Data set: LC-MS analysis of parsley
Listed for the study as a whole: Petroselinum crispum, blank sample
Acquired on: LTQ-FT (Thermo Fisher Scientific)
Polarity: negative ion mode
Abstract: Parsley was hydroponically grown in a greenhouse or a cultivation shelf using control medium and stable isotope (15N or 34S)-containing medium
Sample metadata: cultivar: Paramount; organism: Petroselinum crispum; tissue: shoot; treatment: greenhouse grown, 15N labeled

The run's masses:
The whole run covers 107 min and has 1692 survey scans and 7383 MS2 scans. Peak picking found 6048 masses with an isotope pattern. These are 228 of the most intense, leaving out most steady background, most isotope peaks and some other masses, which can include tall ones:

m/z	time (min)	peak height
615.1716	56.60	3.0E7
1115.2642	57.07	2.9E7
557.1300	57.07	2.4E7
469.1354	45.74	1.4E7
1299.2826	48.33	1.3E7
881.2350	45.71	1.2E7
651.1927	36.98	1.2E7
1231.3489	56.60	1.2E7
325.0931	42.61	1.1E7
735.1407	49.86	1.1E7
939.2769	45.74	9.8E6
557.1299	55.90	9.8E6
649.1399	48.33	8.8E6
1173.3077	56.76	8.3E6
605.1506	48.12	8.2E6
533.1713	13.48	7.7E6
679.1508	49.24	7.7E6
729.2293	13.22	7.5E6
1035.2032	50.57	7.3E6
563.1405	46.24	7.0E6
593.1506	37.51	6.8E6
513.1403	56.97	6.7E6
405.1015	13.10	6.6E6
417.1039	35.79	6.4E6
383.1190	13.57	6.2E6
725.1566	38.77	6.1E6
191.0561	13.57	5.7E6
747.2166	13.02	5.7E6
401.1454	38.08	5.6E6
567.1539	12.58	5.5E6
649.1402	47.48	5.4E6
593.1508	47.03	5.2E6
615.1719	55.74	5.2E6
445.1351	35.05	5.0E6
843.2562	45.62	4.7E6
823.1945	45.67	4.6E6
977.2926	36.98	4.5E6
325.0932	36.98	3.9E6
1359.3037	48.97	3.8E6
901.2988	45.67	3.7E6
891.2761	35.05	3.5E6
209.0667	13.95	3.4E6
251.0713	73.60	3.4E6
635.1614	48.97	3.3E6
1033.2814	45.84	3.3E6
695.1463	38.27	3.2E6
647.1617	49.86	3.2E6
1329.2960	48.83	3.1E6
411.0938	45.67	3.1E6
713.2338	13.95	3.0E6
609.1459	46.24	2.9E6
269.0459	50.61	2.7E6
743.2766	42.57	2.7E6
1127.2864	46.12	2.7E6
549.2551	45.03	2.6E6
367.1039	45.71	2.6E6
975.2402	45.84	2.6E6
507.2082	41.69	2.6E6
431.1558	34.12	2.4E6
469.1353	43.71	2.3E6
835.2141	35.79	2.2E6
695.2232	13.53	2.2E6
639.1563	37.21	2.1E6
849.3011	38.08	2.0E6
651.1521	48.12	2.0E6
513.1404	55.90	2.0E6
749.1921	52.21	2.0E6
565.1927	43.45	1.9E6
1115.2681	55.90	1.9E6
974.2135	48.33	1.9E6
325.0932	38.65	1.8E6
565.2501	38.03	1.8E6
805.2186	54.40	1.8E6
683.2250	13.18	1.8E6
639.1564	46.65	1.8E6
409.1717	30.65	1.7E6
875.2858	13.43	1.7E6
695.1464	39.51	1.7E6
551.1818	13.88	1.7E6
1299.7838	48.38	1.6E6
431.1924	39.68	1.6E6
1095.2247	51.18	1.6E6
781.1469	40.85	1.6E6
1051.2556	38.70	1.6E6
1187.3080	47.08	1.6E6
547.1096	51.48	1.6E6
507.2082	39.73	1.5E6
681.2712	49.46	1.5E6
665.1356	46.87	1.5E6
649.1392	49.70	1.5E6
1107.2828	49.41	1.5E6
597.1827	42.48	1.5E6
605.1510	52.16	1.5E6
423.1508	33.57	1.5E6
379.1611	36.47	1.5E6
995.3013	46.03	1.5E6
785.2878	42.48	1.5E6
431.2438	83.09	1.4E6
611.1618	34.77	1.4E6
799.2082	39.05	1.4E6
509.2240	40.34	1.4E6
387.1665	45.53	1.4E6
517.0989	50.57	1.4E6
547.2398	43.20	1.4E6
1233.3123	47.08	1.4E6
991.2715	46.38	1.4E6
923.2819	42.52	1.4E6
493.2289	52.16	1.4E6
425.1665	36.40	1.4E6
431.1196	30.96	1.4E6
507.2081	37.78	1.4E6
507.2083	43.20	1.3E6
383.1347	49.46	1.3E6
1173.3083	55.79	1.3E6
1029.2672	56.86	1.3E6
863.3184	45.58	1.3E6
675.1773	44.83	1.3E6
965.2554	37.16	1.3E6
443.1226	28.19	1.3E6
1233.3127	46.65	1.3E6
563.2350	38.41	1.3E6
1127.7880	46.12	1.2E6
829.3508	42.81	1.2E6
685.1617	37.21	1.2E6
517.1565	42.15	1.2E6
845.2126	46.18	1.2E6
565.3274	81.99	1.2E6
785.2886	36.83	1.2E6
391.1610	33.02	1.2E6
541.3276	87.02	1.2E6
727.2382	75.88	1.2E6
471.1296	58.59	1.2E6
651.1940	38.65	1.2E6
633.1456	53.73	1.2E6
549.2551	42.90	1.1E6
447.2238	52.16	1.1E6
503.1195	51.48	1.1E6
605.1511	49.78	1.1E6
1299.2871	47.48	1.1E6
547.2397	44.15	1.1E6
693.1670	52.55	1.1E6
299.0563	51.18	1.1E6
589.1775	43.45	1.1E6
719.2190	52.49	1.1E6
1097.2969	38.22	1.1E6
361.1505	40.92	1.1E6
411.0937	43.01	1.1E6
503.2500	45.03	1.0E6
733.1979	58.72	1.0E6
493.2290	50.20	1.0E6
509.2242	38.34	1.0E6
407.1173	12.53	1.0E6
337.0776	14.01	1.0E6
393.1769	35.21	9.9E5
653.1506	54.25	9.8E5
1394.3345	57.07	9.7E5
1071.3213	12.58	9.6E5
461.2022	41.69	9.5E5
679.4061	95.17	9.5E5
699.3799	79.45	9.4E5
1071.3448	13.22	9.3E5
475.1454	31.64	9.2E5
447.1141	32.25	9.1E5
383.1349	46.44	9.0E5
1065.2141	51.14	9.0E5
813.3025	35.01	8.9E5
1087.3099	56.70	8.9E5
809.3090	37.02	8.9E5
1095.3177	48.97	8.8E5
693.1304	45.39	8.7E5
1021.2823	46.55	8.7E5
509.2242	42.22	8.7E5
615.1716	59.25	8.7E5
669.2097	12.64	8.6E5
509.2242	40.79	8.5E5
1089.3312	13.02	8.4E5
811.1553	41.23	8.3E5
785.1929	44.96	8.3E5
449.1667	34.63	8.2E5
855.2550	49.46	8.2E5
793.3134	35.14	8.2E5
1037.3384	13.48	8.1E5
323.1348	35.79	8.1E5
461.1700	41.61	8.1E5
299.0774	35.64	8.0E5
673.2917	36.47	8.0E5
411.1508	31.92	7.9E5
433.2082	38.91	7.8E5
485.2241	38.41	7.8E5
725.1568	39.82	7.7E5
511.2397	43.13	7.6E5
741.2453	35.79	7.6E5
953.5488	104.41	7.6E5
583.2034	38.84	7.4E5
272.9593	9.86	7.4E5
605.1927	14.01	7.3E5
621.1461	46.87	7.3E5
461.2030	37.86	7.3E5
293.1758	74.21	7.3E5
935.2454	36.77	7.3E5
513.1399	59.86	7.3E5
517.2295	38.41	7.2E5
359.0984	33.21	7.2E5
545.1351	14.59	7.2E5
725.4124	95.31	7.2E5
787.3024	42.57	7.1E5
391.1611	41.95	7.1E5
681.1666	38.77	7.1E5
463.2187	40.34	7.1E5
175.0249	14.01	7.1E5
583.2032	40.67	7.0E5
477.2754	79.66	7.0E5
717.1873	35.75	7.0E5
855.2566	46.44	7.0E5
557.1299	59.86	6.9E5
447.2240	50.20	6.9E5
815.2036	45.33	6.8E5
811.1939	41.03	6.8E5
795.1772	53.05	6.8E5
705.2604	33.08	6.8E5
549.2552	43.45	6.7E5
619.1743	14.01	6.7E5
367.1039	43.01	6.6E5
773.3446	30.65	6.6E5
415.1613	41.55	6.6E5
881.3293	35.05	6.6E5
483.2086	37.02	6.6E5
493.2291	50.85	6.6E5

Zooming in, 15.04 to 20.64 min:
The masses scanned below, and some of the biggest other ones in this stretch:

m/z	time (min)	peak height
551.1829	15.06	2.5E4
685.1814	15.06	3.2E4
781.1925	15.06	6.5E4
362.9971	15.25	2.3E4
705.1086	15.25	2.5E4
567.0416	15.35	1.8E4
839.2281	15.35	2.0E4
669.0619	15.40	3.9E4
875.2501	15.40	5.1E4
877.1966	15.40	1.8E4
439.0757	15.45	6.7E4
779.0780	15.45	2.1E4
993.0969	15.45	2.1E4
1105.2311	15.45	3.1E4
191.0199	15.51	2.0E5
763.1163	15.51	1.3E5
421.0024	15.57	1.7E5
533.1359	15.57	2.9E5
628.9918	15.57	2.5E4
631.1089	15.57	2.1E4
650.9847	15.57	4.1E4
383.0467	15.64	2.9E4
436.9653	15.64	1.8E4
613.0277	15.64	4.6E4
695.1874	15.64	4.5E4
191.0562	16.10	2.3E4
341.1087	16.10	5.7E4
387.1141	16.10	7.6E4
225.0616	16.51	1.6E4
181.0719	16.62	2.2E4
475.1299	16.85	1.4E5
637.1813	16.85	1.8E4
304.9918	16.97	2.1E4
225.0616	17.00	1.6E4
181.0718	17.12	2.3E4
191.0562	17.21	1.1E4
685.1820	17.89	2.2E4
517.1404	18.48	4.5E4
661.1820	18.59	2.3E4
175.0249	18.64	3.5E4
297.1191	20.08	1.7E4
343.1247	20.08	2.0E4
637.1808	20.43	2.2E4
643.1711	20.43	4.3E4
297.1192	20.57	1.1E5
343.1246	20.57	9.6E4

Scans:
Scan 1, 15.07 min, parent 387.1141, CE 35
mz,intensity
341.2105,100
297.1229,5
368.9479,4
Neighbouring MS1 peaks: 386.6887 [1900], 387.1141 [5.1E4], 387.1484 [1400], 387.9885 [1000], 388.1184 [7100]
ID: Best ion formula, uncertain: C13H23O13-. Much of the strong signal is not assigned to this ion.

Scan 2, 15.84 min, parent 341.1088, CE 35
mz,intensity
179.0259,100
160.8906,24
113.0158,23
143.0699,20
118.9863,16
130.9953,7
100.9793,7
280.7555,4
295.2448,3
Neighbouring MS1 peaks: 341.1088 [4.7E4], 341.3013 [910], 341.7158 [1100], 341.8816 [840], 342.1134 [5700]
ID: Best ion formula, uncertain: C12H21O11-. A better scan would help confirm this. Much of the strong signal is not assigned to this ion.

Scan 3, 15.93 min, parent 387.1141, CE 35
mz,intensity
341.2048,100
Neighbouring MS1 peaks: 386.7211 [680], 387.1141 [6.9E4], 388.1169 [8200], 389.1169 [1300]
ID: Best ion formula, uncertain: C13H23O13-. This ion alone may not settle the call. Much of the strong signal is not assigned to this ion.

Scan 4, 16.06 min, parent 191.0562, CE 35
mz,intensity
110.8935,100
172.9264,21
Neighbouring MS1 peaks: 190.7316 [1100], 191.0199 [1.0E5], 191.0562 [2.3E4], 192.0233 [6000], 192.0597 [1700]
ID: Best ion formula, uncertain: C7H11O6-. Much of the strong signal is not assigned to this ion. The spectrum may be mixed.

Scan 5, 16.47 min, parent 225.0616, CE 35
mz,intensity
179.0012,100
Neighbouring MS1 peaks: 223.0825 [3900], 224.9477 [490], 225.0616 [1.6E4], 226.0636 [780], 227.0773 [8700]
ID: Best ion formula, uncertain: C7H13O8-. Much of the strong signal is not assigned to this ion.

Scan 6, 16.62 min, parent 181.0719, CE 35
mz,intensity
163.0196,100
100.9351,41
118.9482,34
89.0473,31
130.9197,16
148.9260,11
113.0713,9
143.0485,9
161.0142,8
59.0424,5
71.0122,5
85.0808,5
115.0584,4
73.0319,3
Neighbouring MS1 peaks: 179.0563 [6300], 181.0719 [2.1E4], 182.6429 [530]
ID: Best ion formula, uncertain: C6H13O6-. A better scan would help confirm this. Much of the strong signal is not assigned to this ion.

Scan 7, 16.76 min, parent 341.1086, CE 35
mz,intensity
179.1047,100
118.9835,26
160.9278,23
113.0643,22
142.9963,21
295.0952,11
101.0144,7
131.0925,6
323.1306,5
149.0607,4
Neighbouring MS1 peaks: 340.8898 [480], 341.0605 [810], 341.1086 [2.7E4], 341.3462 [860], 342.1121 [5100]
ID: Best ion formula, uncertain: C12H21O11-. A better scan would help confirm this. Much of the strong signal is not assigned to this ion.

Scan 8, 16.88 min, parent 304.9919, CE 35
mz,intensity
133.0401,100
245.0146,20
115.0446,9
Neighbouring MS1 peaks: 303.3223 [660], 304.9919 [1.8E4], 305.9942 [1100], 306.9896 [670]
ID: Likely inorganic or metal-containing ion. A better scan would help confirm this.

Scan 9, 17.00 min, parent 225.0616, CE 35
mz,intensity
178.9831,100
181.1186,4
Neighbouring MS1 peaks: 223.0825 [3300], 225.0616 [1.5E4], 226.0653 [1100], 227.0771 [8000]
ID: Ion formula C7H13O8-; adduct and structure open. A better scan would help confirm this. Much of the strong signal is not assigned to this ion.

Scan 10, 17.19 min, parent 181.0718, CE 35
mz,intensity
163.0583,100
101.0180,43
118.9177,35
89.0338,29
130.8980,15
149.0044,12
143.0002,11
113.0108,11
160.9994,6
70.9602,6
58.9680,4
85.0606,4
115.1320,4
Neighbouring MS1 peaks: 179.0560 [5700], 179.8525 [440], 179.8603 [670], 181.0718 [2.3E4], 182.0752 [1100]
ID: Ion formula C6H13O6-; adduct and structure open. Much of the strong signal is not assigned to this ion.

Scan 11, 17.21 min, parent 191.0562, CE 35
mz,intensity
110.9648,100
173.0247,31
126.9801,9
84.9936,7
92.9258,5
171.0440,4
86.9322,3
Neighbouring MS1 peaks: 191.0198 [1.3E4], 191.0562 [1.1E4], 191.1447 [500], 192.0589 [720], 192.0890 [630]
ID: Best ion formula, uncertain: C7H11O6-. Much of the strong signal is not assigned to this ion. The spectrum may be mixed.

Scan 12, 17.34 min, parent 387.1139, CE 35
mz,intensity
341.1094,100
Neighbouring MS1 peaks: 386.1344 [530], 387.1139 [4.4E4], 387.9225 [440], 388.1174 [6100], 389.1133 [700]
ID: Ion formula C13H23O13-; adduct and structure open.
Annotated peaks:
  341.1094: C12H21O11- loss of CH2O2

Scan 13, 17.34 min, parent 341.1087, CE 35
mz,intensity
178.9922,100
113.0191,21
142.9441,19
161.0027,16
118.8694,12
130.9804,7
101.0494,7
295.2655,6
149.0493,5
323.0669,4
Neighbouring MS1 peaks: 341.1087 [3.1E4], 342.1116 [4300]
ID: Appears at about the same time as scan 12, which has this ion among its fragments, so it may be a piece formed before the scan. Without that clue: Best ion formula, uncertain: C12H21O11-. A better scan would help confirm this. Much of the strong signal is not assigned to this ion.

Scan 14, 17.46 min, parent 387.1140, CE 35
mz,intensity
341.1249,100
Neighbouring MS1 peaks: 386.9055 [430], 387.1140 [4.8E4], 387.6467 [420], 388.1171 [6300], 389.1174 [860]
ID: Ion formula C13H23O13-; adduct and structure open. A better scan would help confirm this. Much of the strong signal is not assigned to this ion.

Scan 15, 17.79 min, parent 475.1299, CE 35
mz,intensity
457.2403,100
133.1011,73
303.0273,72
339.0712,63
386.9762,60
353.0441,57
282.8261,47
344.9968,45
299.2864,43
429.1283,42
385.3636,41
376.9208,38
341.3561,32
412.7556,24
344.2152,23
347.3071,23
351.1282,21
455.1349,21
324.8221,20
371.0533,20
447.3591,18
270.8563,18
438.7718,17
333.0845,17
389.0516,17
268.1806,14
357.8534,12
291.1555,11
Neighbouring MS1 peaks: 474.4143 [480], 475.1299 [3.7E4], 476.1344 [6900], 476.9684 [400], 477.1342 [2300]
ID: Best ion formula, uncertain: C16H27O16-. Much of the strong signal is not assigned to this ion.

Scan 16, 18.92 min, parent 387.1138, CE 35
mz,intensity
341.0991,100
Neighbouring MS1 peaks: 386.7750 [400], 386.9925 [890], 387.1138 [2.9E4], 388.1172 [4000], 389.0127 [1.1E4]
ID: Best ion formula, uncertain: C13H23O13-. A better scan would help confirm this. Much of the strong signal is not assigned to this ion.

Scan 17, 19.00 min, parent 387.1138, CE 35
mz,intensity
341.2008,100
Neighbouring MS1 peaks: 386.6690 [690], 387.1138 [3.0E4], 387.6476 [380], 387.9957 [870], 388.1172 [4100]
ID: Best ion formula, uncertain: C13H23O13-. A better scan would help confirm this. Much of the strong signal is not assigned to this ion.

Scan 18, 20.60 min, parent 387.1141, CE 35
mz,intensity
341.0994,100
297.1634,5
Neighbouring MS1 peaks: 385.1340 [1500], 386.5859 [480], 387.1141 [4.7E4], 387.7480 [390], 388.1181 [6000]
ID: Best ion formula, uncertain: C13H23O13-. A better scan would help confirm this. Much of the strong signal is not assigned to this ion.

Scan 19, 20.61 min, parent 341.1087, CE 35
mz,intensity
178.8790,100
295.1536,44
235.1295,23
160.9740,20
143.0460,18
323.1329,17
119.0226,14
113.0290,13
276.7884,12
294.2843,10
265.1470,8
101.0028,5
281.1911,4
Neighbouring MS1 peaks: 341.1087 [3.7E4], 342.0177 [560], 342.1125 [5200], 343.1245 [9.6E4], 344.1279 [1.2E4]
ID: This mass peaks at the same time as that of scan 12, which has this ion among its fragments, so it may be a piece formed before the scan. Going by this scan only: Best ion formula, uncertain: C12H21O11-. This ion alone may not settle the call. Much of the strong signal is not assigned to this ion.

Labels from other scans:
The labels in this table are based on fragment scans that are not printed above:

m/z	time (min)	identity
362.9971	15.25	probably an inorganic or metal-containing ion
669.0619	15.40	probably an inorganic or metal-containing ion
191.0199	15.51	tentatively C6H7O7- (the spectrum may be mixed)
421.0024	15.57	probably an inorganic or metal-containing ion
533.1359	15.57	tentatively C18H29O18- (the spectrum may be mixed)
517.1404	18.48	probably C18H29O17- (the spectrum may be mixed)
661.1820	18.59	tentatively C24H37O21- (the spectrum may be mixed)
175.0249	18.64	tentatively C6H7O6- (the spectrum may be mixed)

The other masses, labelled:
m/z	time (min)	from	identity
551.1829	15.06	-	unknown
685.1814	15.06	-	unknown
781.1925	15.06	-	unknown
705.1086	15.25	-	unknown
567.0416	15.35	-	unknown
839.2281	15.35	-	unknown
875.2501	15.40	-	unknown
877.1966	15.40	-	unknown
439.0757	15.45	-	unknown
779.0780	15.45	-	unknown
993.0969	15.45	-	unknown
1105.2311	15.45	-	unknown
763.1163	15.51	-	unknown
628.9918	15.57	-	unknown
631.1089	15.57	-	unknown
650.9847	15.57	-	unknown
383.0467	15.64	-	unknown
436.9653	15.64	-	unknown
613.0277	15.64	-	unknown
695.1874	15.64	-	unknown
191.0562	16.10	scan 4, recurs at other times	tentatively C7H11O6- (the spectrum may be mixed) (perhaps background, or a peak's tail)
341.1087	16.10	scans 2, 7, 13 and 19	tentatively C12H21O11- (the spectrum may be mixed)
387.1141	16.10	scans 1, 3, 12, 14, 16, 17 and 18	tentatively C13H23O13- (the spectrum may be mixed)
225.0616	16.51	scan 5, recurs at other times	tentatively C7H13O8- (the spectrum may be mixed) (perhaps background, or a peak's tail)
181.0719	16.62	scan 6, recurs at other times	tentatively C6H13O6- (the spectrum may be mixed) (perhaps background, or a peak's tail)
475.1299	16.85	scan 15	tentatively C16H27O16- (the spectrum may be mixed)
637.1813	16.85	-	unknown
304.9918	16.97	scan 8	probably an inorganic or metal-containing ion
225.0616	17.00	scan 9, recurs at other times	probably C7H13O8- (the spectrum may be mixed) (perhaps background, or a peak's tail)
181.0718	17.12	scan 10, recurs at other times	probably C6H13O6- (the spectrum may be mixed) (perhaps background, or a peak's tail)
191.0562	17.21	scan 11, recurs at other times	tentatively C7H11O6- (the spectrum may be mixed) (perhaps background, or a peak's tail)
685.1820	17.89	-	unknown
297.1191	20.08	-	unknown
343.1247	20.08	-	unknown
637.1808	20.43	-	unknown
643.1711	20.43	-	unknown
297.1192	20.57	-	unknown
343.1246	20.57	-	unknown